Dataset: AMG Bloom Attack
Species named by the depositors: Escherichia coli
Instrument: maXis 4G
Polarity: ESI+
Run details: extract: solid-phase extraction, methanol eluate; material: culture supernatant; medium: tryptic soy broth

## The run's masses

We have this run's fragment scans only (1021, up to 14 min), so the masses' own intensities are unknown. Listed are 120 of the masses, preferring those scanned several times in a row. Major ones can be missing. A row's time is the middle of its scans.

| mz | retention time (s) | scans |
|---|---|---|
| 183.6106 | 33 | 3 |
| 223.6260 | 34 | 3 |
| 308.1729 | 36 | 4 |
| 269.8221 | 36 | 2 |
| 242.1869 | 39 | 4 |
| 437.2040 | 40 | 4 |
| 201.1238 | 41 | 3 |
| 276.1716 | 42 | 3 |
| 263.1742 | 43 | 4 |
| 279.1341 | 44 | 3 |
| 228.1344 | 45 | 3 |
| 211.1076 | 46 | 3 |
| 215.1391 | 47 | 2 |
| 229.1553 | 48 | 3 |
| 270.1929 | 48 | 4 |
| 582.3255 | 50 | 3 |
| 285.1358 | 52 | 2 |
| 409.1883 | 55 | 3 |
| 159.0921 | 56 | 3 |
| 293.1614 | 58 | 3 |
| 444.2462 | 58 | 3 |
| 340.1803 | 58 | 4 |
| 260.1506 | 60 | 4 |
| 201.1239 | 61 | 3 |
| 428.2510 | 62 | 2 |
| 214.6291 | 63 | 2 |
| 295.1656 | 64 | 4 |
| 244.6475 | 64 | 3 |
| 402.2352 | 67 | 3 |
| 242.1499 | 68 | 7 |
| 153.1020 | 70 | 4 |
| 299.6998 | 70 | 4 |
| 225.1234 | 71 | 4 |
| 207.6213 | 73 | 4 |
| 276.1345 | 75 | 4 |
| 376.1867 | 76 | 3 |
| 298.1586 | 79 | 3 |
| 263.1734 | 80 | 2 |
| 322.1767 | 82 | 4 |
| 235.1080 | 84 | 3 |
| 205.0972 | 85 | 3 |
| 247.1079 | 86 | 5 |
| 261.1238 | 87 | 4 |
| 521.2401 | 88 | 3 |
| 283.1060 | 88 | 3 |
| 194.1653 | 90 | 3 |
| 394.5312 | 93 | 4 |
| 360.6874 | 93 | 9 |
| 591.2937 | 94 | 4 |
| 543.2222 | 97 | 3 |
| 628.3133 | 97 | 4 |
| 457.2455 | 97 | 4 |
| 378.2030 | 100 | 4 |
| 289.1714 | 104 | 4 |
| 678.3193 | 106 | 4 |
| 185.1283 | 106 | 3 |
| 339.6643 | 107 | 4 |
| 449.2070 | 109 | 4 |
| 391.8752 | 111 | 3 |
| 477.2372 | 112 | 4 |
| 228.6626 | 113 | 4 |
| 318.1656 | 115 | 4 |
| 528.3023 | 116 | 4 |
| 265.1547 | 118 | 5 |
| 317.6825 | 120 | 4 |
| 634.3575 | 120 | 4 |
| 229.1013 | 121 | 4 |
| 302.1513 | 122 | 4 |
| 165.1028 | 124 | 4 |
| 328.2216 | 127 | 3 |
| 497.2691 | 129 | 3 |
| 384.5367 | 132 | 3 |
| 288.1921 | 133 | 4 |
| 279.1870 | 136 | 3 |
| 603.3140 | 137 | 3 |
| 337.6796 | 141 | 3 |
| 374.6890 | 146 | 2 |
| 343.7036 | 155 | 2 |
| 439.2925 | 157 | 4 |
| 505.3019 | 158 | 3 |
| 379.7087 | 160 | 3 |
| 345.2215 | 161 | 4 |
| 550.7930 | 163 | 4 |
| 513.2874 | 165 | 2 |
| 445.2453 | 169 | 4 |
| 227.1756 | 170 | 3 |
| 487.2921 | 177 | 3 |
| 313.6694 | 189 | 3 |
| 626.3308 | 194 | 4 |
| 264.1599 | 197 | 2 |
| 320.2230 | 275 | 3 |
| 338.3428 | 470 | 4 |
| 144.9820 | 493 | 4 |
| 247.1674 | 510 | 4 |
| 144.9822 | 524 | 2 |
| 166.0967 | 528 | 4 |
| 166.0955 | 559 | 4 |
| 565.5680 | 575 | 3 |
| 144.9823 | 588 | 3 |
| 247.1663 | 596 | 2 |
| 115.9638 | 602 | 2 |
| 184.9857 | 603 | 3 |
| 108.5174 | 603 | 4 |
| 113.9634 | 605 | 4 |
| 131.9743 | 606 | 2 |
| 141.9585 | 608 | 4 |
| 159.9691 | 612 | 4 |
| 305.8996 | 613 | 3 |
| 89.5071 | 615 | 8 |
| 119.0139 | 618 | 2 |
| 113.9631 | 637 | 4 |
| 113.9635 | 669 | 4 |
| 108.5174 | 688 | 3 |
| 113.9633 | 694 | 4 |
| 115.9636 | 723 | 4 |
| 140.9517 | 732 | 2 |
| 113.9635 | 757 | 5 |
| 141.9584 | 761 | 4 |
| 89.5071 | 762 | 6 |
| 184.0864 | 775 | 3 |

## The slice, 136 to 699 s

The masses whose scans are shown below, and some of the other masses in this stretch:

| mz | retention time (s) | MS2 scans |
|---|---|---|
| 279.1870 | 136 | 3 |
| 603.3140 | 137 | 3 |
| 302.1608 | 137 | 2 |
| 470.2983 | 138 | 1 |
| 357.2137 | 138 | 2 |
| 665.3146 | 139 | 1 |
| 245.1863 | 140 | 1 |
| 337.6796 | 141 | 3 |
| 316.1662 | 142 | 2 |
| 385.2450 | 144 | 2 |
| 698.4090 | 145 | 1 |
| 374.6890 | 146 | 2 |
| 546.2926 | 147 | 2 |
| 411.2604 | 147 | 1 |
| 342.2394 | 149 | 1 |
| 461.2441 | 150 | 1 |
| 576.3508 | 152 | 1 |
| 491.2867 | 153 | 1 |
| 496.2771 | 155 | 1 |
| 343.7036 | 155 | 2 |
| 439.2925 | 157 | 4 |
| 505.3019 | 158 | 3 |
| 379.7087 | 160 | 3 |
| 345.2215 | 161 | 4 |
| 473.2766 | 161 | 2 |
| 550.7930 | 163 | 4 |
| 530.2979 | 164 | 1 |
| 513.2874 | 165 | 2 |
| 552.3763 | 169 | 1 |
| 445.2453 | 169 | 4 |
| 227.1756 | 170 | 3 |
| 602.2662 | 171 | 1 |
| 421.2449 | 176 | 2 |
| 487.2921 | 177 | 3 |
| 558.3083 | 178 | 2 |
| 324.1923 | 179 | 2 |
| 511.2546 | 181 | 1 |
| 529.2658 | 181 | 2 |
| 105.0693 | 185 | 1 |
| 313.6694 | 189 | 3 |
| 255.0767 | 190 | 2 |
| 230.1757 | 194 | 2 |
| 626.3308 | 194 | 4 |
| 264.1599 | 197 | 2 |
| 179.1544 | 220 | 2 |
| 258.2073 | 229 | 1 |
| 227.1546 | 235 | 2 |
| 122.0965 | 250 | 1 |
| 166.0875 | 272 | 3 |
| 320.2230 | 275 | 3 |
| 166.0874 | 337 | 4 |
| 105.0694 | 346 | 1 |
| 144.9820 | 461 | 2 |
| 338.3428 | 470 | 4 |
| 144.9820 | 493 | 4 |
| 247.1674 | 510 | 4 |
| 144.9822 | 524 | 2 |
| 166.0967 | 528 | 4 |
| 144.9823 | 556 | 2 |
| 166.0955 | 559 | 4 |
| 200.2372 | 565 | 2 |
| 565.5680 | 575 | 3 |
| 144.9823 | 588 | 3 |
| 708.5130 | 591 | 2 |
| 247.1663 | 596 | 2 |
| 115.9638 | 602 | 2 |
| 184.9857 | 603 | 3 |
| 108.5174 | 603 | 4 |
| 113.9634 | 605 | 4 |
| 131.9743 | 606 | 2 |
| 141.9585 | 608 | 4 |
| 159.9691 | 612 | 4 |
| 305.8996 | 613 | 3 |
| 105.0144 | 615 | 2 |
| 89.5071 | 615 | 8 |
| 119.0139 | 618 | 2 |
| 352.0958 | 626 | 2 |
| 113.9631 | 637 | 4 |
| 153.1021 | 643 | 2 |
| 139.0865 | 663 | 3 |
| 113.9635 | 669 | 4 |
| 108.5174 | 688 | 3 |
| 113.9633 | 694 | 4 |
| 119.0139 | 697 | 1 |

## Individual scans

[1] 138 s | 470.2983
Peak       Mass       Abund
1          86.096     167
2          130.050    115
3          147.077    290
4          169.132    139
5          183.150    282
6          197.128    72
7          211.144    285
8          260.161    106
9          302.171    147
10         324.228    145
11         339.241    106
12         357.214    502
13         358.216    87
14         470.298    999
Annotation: C22H40N5O6+; most likely C22H39N5O6 as [M+H]+. No structure assigned. Estimated probability 0.96. Class: Polypeptides.
Assigned peaks:
  m/z 470.298 precursor
  m/z 339.241 C17H31N4O3+
  m/z 324.228 C17H30N3O3+
  m/z 302.171 C13H24N3O5+
  m/z 260.161 C11H22N3O4+
  m/z 211.144 C11H19N2O2+
  m/z 197.128 C10H17N2O2+
  m/z 183.150 C10H19N2O+
  m/z 147.077 C5H11N2O3+
  m/z 130.050 C5H8NO3+
  m/z 86.096 C5H12N+

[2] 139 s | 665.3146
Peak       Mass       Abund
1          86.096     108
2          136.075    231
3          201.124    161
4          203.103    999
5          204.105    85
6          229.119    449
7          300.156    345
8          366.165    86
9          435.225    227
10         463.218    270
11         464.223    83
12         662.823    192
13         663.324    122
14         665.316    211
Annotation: C30H45N6O11+; most likely C30H44N6O11 as [M+H]+. No structure assigned. Estimated probability 0.94.
Assigned peaks:
  m/z 665.316 precursor
  m/z 300.156 C13H22N3O5+
  m/z 201.124 C9H17N2O3+
  m/z 136.075 C8H10NO+
  m/z 86.096 C5H12N+

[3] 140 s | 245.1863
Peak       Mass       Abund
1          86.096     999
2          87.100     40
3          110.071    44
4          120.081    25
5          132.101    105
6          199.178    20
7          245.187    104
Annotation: [M+H]+ of Leucylleucine (C12H24N2O3); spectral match. C(C(C)C)C(N)C(=O)NC(CC(C)C)C(=O)O Could also be H-Leu-Ile-OH (CCC(C)C(NC(=O)C(N)CC(C)C)C(=O)O).
Assigned peaks:
  m/z 245.187 precursor
  m/z 132.101 C6H14NO2+
  m/z 120.081 C8H10N+
  m/z 86.096 C5H12N+

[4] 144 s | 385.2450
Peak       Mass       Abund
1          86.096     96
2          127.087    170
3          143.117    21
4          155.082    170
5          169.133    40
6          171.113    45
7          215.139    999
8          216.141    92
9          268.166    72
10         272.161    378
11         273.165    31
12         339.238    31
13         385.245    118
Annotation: C18H33N4O5+; most likely C18H32N4O5 as [M+H]+. No structure assigned. Estimated probability 0.99. Class: Polypeptides.
Candidates for C18H32N4O5 [M+H]+, with the chance of each:
  11% CCC(C)C(N)C(=O)NCC(=O)N1CCCC1C(=O)NC(C(=O)O)C(C)C (in silico)
  11% CC(C)CC(N)C(=O)NCC(=O)N1CCCC1C(=O)NC(C(=O)O)C(C)C (in silico)
  78% not listed
Assigned peaks:
  m/z 385.245 precursor
  m/z 272.161 C12H22N3O4+
  m/z 268.166 C13H22N3O3+
  m/z 215.139 C10H19N2O3+
  m/z 171.113 C8H15N2O2+
  m/z 155.082 C7H11N2O2+
  m/z 127.087 C6H11N2O+
  m/z 86.096 C5H12N+

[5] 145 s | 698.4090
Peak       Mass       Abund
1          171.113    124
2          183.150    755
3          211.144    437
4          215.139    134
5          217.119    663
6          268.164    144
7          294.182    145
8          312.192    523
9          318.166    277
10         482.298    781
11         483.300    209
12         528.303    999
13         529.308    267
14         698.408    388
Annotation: C32H56N7O10+; most likely C32H55N7O10 as [M+H]+. No structure assigned. Estimated probability 0.98.
Assigned peaks:
  m/z 698.408 precursor
  m/z 294.182 C15H24N3O3+
  m/z 215.139 C10H19N2O3+
  m/z 211.144 C11H19N2O2+
  m/z 183.150 C10H19N2O+
  m/z 171.113 C8H15N2O2+

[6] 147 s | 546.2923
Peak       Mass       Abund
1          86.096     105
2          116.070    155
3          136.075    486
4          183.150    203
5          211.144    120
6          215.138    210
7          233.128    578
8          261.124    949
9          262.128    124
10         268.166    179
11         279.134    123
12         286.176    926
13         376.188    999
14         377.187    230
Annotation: C27H40N5O7+; most likely C27H39N5O7 as [M+H]+. No structure assigned. Estimated probability 0.95.
Assigned peaks:
  m/z 286.176 C13H24N3O4+
  m/z 279.134 C14H19N2O4+
  m/z 268.166 C13H22N3O3+
  m/z 261.124 C14H17N2O3+
  m/z 233.128 C13H17N2O2+
  m/z 215.138 C10H19N2O3+
  m/z 211.144 C11H19N2O2+
  m/z 183.150 C10H19N2O+
  m/z 136.075 C8H10NO+
  m/z 116.070 C5H10NO2+
  m/z 86.096 C5H12N+

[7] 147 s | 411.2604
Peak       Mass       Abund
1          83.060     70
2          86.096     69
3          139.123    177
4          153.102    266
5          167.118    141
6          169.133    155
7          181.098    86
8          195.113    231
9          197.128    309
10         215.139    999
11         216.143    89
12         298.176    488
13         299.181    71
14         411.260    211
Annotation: C20H35N4O5+; most likely C20H34N4O5 as [M+H]+. No structure assigned. Estimated probability 0.93.
Assigned peaks:
  m/z 411.260 precursor
  m/z 298.176 C14H24N3O4+
  m/z 215.139 C10H19N2O3+
  m/z 197.128 C10H17N2O2+
  m/z 195.113 C10H15N2O2+
  m/z 181.098 C9H13N2O2+
  m/z 169.133 C9H17N2O+
  m/z 167.118 C9H15N2O+
  m/z 153.102 C8H13N2O+
  m/z 139.123 C8H15N2+
  m/z 86.096 C5H12N+
  m/z 83.060 C4H7N2+

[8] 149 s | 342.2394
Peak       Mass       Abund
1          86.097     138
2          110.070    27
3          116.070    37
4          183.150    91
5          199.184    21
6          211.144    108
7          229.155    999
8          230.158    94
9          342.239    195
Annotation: diprotin A, C17H31N3O4, [M+H]+, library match (level 2). SMILES CC(CC)C(NC(=O)C1CCCN1C(=O)C(N)C(C)CC)C(=O)O No standard was run, so an isomer is possible.
Assigned peaks:
  m/z 342.239 precursor
  m/z 229.155 C11H21N2O3+
  m/z 211.144 C11H19N2O2+
  m/z 183.150 C10H19N2O+
  m/z 86.097 C5H12N+

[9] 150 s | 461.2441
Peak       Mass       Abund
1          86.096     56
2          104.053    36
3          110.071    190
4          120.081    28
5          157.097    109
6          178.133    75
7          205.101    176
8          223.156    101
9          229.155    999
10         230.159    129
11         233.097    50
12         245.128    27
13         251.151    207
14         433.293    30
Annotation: C20H37N4O6S+; most likely C20H36N4O6S as [M+H]+. No structure assigned. Estimated probability 0.97. Class: Carboxylic acids and derivatives.
Candidates for C20H36N4O6S [M+H]+, with the chance of each:
  11% CCC(C)C(NC(=O)C1CCCN1C(=O)C(CCSC)NC(=O)C(N)C(C)O)C(=O)O (in silico)
  5% CSCCC(NC(=O)C(N)C(C)O)C(=O)N1CCCC1C(=O)NC(CC(C)C)C(=O)O (in silico)
  84% not listed
Assigned peaks:
  m/z 229.155 C11H21N2O3+
  m/z 178.133 C10H16N3+
  m/z 157.097 C7H13N2O2+
  m/z 110.071 C5H8N3+
  m/z 86.096 C5H12N+

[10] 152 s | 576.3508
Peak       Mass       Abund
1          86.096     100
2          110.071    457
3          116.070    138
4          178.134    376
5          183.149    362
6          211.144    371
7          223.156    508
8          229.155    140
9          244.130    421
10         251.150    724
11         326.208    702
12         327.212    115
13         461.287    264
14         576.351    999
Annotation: C28H46N7O6+; most likely C28H45N7O6 as [M+H]+. No structure assigned. Estimated probability 0.97. Class: Polypeptides.
Candidates for C28H45N7O6 [M+H]+, with the chance of each:
  13% CC(C)CC(NC(=O)C1CCCN1C(=O)C(CC(C)C)NC(=O)C(N)Cc1cnc[nH]1)C(=O)N1CCCC1C(=O)O
  4% CCC(C)C(NC(=O)C1CCCN1C(=O)C(NC(=O)C(N)Cc1cnc[nH]1)C(C)CC)C(=O)N1CCCC1C(=O)O (in silico)
  3% CCC(C)C(NC(=O)C(N)Cc1cnc[nH]1)C(=O)N1CCCC1C(=O)NC(CC(C)C)C(=O)N1CCCC1C(=O)O (in silico)
  80% not listed
Assigned peaks:
  m/z 576.351 precursor
  m/z 229.155 C11H21N2O3+
  m/z 211.144 C11H19N2O2+
  m/z 183.149 C10H19N2O+
  m/z 178.134 C10H16N3+
  m/z 116.070 C5H10NO2+
  m/z 110.071 C5H8N3+
  m/z 86.096 C5H12N+

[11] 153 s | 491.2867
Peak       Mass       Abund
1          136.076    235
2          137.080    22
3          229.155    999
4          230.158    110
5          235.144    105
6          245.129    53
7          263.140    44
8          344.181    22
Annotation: Composition C25H39N4O6+; not identified further. Estimated probability 0.99.
Assigned peaks:
  m/z 263.140 C14H19N2O3+
  m/z 245.129 C14H17N2O2+
  m/z 235.144 C13H19N2O2+
  m/z 229.155 C11H21N2O3+
  m/z 136.076 C8H10NO+

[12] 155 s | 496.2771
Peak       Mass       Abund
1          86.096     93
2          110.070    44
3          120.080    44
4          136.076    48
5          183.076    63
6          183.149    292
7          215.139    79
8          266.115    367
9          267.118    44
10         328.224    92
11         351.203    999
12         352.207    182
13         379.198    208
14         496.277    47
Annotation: C23H38N5O7+; most likely C23H37N5O7 as [M+H]+. No structure assigned. Estimated probability 0.95. Class: Polypeptides.
Candidates for C23H37N5O7 [M+H]+, with the chance of each:
  15% CCC(C)C(NC(=O)C1CCCN1C(=O)CNC(=O)C1CCC(=O)N1)C(=O)NC(C(=O)O)C(C)C (in silico)
  4% CC(C)CC(NC(=O)C1CCCN1C(=O)CNC(=O)C1CCC(=O)N1)C(=O)NC(C(=O)O)C(C)C (in silico)
  81% not listed
Assigned peaks:
  m/z 496.277 precursor
  m/z 379.198 C18H27N4O5+
  m/z 351.203 C17H27N4O4+
  m/z 215.139 C10H19N2O3+
  m/z 183.149 C10H19N2O+
  m/z 183.076 C8H11N2O3+
  m/z 136.076 C8H10NO+
  m/z 120.080 C8H10N+
  m/z 110.070 C5H8N3+
  m/z 86.096 C5H12N+

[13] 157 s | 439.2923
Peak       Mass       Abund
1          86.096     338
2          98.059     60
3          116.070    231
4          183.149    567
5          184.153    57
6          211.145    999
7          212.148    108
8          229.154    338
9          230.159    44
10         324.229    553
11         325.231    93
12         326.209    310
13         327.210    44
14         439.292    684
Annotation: C22H39N4O5+; most likely C22H38N4O5 as [M+H]+. No structure assigned. Estimated probability 0.99.
Candidates for C22H38N4O5 [M+H]+, with the chance of each:
  7% CC(C)CC(N)C(=O)N1CCCC1C(=O)NC(CC(C)C)C(=O)N1CCCC1C(=O)O (in silico)
  4% CCC(C)C(N)C(=O)N1CCCC1C(=O)NC(CC(C)C)C(=O)N1CCCC1C(=O)O (in silico)
  3% CCC(C)C(NC(=O)C1CCCN1C(=O)C(N)CC(C)C)C(=O)N1CCCC1C(=O)O (in silico)
  86% not listed
Assigned peaks:
  m/z 439.292 precursor
  m/z 324.229 C17H30N3O3+
  m/z 229.154 C11H21N2O3+
  m/z 211.145 C11H19N2O2+
  m/z 183.149 C10H19N2O+
  m/z 116.070 C5H10NO2+
  m/z 98.059 C5H8NO+
  m/z 86.096 C5H12N+

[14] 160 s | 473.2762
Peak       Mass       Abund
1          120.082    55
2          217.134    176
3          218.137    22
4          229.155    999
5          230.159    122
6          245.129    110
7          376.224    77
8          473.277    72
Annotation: C25H37N4O5+; most likely C25H36N4O5 as [M+H]+. No structure assigned. Estimated probability 1.00. Class: Polypeptides.
Candidates for C25H36N4O5 [M+H]+, with the chance of each:
  19% CCC(C)C(NC(=O)C1CCCN1C(=O)C(Cc1ccccc1)NC(=O)C1CCCN1)C(=O)O (in silico)
  3% CC(C)CC(NC(=O)C1CCCN1C(=O)C(Cc1ccccc1)NC(=O)C1CCCN1)C(=O)O (in silico)
  78% not listed
Assigned peaks:
  m/z 473.277 precursor
  m/z 376.224 C20H30N3O4+
  m/z 245.129 C14H17N2O2+
  m/z 229.155 C11H21N2O3+
  m/z 217.134 C13H17N2O+
  m/z 120.082 C8H10N+

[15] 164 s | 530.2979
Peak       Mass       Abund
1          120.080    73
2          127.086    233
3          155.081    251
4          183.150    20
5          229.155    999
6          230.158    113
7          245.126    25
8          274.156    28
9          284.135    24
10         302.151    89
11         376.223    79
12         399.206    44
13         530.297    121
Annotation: C27H40N5O6+; most likely C27H39N5O6 as [M+H]+. No structure assigned. Estimated probability 0.98.
Candidates for C27H39N5O6 [M+H]+, with the chance of each:
  49% CCC(C)C(NC(=O)C1CCCN1C(=O)C(Cc1ccccc1)NC(=O)C1CCCN1C(=O)CN)C(=O)O
  21% CC(C)CC(NC(=O)C1CCCN1C(=O)C(Cc1ccccc1)NC(=O)C1CCCN1C(=O)CN)C(=O)O
  30% not listed
Assigned peaks:
  m/z 530.297 precursor
  m/z 302.151 C16H20N3O3+
  m/z 229.155 C11H21N2O3+
  m/z 155.081 C7H11N2O2+
  m/z 127.086 C6H11N2O+
  m/z 120.080 C8H10N+

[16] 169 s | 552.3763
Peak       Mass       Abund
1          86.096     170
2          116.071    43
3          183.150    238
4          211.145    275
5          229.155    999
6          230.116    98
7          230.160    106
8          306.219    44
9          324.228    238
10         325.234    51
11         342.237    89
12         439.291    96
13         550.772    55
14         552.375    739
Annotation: C28H50N5O6+; most likely C28H49N5O6 as [M+H]+. No structure assigned. Estimated probability 0.96.
Candidates for C28H49N5O6 [M+H]+, with the chance of each:
  33% CC(C)CC(N)C(=O)N1CCCC1C(=O)NC(CC(C)C)C(=O)N1CCCC1C(=O)NC(CC(C)C)C(=O)O
  10% CCC(C)C(N)C(=O)N1CCCC1C(=O)NC(C(=O)N1CCCC1C(=O)NC(C(=O)O)C(C)CC)C(C)CC (in silico)
  57% not listed
Assigned peaks:
  m/z 552.375 precursor
  m/z 324.228 C17H30N3O3+
  m/z 306.219 C17H28N3O2+
  m/z 229.155 C11H21N2O3+
  m/z 211.145 C11H19N2O2+
  m/z 183.150 C10H19N2O+
  m/z 116.071 C5H10NO2+
  m/z 86.096 C5H12N+

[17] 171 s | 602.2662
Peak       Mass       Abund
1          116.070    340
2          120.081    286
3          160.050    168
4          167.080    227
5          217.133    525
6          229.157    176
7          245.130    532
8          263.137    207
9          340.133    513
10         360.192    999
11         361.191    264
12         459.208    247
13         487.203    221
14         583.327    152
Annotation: C29H40N5O7S+; most likely C29H39N5O7S as [M+H]+. No structure assigned. Estimated probability 0.97. Class: Polypeptides.
Candidates for C29H39N5O7S [M+H]+, with the chance of each:
  21% CSCCC(NC(=O)C1CCC(=O)N1)C(=O)N1CCCC1C(=O)NC(Cc1ccccc1)C(=O)N1CCCC1C(=O)O (in silico)
  79% not listed
Assigned peaks:
  m/z 487.203 C24H31N4O5S+
  m/z 217.133 C13H17N2O+
  m/z 160.050 C8H6N3O+
  m/z 120.081 C8H10N+
  m/z 116.070 C5H10NO2+

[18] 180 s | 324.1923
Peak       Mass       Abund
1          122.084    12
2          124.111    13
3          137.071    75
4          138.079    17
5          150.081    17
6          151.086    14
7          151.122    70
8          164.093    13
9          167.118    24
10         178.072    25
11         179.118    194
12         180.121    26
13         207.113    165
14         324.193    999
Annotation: C16H26N3O4+; most likely C16H25N3O4 as [M+H]+. No structure assigned. Estimated probability 0.97. Class: Carboxylic acids and derivatives.
Assigned peaks:
  m/z 324.193 precursor
  m/z 207.113 C11H15N2O2+
  m/z 179.118 C10H15N2O+
  m/z 167.118 C9H15N2O+
  m/z 164.093 C6H14NO4+
  m/z 151.122 C9H15N2+
  m/z 151.086 C8H11N2O+
  m/z 137.071 C7H9N2O+
  m/z 124.111 C8H14N+

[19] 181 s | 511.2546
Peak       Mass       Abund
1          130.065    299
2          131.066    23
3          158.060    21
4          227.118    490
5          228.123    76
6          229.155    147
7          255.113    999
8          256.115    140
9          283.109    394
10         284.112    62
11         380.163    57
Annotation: C27H35N4O6+; most likely C27H34N4O6 as [M+H]+. No structure assigned. Estimated probability 0.96.
Assigned peaks:
  m/z 283.109 C16H15N2O3+
  m/z 255.113 C15H15N2O2+
  m/z 229.155 C11H21N2O3+
  m/z 227.118 C14H15N2O+
  m/z 130.065 C9H8N+

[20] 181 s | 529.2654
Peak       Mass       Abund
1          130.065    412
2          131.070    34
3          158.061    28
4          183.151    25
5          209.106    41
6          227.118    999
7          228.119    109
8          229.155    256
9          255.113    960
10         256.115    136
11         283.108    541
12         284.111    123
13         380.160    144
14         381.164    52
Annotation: Composition C27H37N4O7+; not identified further. Another ion of the same compound would help confirm this. Estimated probability 0.92.
Assigned peaks:
  m/z 380.160 C21H22N3O4+
  m/z 283.108 C16H15N2O3+
  m/z 255.113 C15H15N2O2+
  m/z 229.155 C11H21N2O3+
  m/z 227.118 C14H15N2O+
  m/z 209.106 C14H13N2+
  m/z 130.065 C9H8N+

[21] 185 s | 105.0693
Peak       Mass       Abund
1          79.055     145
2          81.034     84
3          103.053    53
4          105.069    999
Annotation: Composition C8H9+; not identified further. Estimated probability 0.92.
Assigned peaks:
  m/z 105.069 precursor
  m/z 79.055 C6H7+

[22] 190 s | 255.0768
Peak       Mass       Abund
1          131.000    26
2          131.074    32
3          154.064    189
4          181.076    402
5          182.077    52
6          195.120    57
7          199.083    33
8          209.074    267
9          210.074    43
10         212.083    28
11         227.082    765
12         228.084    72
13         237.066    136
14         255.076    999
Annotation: C14H11N2O3+; most likely C14H10N2O3 as [M+H]+. No structure assigned. Estimated probability 0.96.
Candidates for C14H10N2O3 [M+H]+, with the chance of each:
  15% 9H-Pyrido(3,4-b)indole-3-carboxylic acid, 1-acetyl-, CC(=O)c1nc(C(=O)O)cc2c1[nH]c1ccccc12
  10% O=C(O)c1cc2c([nH]c3ccccc32)c(C=CO)n1 (in silico)
  75% not listed
Assigned peaks:
  m/z 255.076 precursor
  m/z 237.066 C14H9N2O2+
  m/z 227.082 C13H11N2O2+
  m/z 181.076 C12H9N2+
  m/z 154.064 C11H8N+

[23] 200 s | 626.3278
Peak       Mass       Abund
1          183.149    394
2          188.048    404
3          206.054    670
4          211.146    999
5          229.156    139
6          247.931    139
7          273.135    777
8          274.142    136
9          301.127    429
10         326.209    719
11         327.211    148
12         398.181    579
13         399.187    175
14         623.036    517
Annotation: C31H44N7O7+; most likely C31H43N7O7 as [M+H]+. No structure assigned. Estimated probability 0.91.
Assigned peaks:
  m/z 229.156 C11H21N2O3+
  m/z 211.146 C16H19+
  m/z 183.149 C10H19N2O+

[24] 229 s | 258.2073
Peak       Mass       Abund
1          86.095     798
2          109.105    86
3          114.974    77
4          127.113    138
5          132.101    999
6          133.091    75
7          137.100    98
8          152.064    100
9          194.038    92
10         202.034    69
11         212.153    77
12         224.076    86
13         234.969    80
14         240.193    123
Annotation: C14H28NO3+; most likely C14H27NO3 as [M+H]+. No structure assigned. Estimated probability 0.92.
Candidates for C14H27NO3 [M+H]+, with the chance of each:
  8% Leu-C8:0, CCCCCCCC(=O)NC(CC(C)C)C(=O)O
  6% 2-(octanoylamino)hexanoic acid, CCCCCCCC(=O)NC(CCCC)C(=O)O
  86% not listed
Assigned peaks:
  m/z 240.193 C14H26NO2+
  m/z 132.101 C6H14NO2+
  m/z 127.113 C8H15O+
  m/z 86.095 C5H12N+

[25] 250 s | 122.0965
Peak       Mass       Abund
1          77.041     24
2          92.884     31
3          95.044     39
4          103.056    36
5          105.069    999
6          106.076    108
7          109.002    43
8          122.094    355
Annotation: Composition C8H12N+; not identified further. Estimated probability 1.00.
Assigned peaks:
  m/z 105.069 C8H9+

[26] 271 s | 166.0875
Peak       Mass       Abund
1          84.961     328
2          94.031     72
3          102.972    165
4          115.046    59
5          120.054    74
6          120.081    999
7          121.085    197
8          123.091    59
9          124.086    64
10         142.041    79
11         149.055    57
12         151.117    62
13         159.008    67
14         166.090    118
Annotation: C9H12NO2+; most likely C9H11NO2 as [M+H]+. No structure assigned. Estimated probability 0.91.
Assigned peaks:
  m/z 120.081 C8H10N+

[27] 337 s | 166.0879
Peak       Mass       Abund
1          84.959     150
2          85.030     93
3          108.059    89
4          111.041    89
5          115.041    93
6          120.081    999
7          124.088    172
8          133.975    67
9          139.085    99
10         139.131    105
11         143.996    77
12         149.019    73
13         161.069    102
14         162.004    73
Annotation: C9H12NO2+; most likely C9H11NO2 as [M+H]+. No structure assigned. Estimated probability 0.92.
Candidates for C9H8O2 [M+NH4]+, with the chance of each:
  15% Cinnamic acid, O=C(O)C=Cc1ccccc1
  85% not listed
Assigned peaks:
  m/z 120.081 C8H10N+

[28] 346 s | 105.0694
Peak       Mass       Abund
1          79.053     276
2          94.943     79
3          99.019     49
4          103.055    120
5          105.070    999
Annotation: Composition C8H9+; not identified further. Estimated probability 1.00.
Assigned peaks:
  m/z 105.070 precursor
  m/z 79.053 C6H7+

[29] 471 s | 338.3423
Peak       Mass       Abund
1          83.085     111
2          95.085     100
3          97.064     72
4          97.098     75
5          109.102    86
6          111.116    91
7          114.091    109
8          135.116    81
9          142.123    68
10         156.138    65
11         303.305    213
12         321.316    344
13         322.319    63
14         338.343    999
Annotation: C22H44NO+; most likely C22H43NO as [M+H]+. No structure assigned. Estimated probability 0.97.
Assigned peaks:
  m/z 338.343 precursor
  m/z 321.316 C22H41O+
  m/z 303.305 C22H39+
  m/z 156.138 C9H18NO+
  m/z 142.123 C8H16NO+
  m/z 135.116 C10H15+
  m/z 114.091 C6H12NO+
  m/z 111.116 C8H15+
  m/z 109.102 C8H13+
  m/z 97.064 C6H9O+
  m/z 95.085 C7H11+
  m/z 83.085 C6H11+

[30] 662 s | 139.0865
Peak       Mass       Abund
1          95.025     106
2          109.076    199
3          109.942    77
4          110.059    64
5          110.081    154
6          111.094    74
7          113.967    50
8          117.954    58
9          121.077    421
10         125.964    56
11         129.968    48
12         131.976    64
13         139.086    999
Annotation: C7H11N2O+; most likely C7H10N2O as [M+H]+. No structure assigned. Estimated probability 0.96.
Candidates for C7H10N2O [M+H]+, with the chance of each:
  14% 3,4,5,6-tetrahydro-2H-cyclopenta[c]pyrazole-3a-carbaldehyde, O=CC12CCCC1=NNC2
  9% (3-amino-5-methyl-4-pyridinyl)methanol, Cc1cncc(N)c1CO
  8% 2-(4,5-dihydro-1H-imidazol-2-yl)but-3-enal, C=CC(C=O)C1=NCCN1
  6% 2-(2,5-dimethyl-1H-imidazol-4-yl)acetaldehyde, Cc1nc(CC=O)c(C)[nH]1
  63% not listed
Assigned peaks:
  m/z 139.086 precursor
  m/z 121.077 C7H9N2+
  m/z 110.059 C6H8NO+
  m/z 109.076 C6H9N2+
  m/z 95.025 C4H3N2O+

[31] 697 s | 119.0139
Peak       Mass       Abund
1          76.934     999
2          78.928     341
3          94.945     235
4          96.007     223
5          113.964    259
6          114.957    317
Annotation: Likely inorganic or metal-containing ion. Estimated probability 0.80.

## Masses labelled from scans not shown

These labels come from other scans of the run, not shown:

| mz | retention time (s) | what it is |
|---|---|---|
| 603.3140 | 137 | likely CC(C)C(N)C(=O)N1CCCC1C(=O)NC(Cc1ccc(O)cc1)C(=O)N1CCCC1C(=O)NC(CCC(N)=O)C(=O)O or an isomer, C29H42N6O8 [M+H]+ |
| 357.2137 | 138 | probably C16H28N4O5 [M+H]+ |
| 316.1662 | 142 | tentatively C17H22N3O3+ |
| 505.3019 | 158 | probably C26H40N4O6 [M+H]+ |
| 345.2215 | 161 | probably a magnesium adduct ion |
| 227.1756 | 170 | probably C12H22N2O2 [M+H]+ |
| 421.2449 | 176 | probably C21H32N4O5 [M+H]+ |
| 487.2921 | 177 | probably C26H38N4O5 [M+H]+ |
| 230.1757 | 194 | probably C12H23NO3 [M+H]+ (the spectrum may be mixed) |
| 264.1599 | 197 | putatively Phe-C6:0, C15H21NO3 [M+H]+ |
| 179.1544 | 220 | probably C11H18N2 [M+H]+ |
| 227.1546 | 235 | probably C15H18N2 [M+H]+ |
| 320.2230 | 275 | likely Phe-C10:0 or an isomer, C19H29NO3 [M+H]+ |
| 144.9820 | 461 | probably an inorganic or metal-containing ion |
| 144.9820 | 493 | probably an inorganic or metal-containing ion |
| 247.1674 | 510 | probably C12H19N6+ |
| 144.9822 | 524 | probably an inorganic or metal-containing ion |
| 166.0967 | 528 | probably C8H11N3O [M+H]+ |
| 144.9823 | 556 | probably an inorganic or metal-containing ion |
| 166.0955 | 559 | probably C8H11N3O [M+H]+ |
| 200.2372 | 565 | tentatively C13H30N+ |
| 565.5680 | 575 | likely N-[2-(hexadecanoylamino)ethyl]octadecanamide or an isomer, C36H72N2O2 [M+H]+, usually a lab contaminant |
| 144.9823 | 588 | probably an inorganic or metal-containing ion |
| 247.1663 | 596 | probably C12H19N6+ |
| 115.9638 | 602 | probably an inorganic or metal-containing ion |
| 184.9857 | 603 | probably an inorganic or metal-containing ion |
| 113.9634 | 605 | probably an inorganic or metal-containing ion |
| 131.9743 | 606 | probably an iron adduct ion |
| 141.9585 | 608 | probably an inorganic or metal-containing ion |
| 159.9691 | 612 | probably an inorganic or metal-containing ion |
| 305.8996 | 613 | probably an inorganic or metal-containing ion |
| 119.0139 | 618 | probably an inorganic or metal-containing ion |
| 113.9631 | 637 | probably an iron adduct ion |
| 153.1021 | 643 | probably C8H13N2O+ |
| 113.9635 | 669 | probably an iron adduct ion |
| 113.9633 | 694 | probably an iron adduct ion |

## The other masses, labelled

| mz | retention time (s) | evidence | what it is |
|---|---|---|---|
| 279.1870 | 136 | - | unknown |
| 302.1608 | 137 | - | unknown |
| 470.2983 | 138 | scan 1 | probably C22H39N5O6 [M+H]+ |
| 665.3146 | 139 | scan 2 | probably C30H44N6O11 [M+H]+ |
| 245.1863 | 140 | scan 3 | putatively Leucylleucine or an isomer, C12H24N2O3 [M+H]+ |
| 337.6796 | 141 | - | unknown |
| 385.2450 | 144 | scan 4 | probably C18H32N4O5 [M+H]+ |
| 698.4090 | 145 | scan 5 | probably C32H55N7O10 [M+H]+ |
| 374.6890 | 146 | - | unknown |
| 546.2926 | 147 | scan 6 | probably C27H39N5O7 [M+H]+ |
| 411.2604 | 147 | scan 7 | probably C20H34N4O5 [M+H]+ |
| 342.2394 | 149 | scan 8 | putatively diprotin A or an isomer, C17H31N3O4 [M+H]+ |
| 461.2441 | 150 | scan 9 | probably C20H36N4O6S [M+H]+ |
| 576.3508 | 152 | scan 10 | probably C28H45N7O6 [M+H]+ |
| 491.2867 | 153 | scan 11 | C25H39N4O6+ |
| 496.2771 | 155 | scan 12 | probably C23H37N5O7 [M+H]+ |
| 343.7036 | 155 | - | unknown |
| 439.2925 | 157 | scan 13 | probably C22H38N4O5 [M+H]+ |
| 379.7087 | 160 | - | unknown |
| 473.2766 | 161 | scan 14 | probably C25H36N4O5 [M+H]+ |
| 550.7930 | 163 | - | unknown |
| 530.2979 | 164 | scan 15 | probably C27H39N5O6 [M+H]+ |
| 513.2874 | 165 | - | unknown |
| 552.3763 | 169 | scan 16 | probably C28H49N5O6 [M+H]+ |
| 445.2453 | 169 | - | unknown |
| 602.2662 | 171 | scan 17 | probably C29H39N5O7S [M+H]+ |
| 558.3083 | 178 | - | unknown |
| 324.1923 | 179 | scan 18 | probably C16H25N3O4 [M+H]+ |
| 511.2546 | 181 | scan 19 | probably C27H34N4O6 [M+H]+ |
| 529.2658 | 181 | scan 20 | probably C27H37N4O7+ |
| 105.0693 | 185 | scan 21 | C8H9+ |
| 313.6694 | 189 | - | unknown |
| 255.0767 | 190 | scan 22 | probably C14H10N2O3 [M+H]+ |
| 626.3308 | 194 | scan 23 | probably C31H43N7O7 [M+H]+ |
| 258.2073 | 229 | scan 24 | probably C14H27NO3 [M+H]+ |
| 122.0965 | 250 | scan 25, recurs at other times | C8H12N+ (perhaps background, or a peak's tail) |
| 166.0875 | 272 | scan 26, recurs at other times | probably C9H11NO2 [M+H]+ (perhaps background, or a peak's tail) |
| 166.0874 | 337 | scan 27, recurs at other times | probably C9H11NO2 [M+H]+ (perhaps background, or a peak's tail) |
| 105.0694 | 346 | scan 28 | C8H9+ |
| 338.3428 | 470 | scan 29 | probably C22H43NO [M+H]+ |
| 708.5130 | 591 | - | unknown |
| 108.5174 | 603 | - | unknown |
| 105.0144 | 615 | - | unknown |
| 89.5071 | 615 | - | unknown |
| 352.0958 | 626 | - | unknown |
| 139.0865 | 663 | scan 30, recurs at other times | probably C7H10N2O [M+H]+ (perhaps background, or a peak's tail) |
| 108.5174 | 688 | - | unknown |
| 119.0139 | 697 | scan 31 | probably an inorganic or metal-containing ion |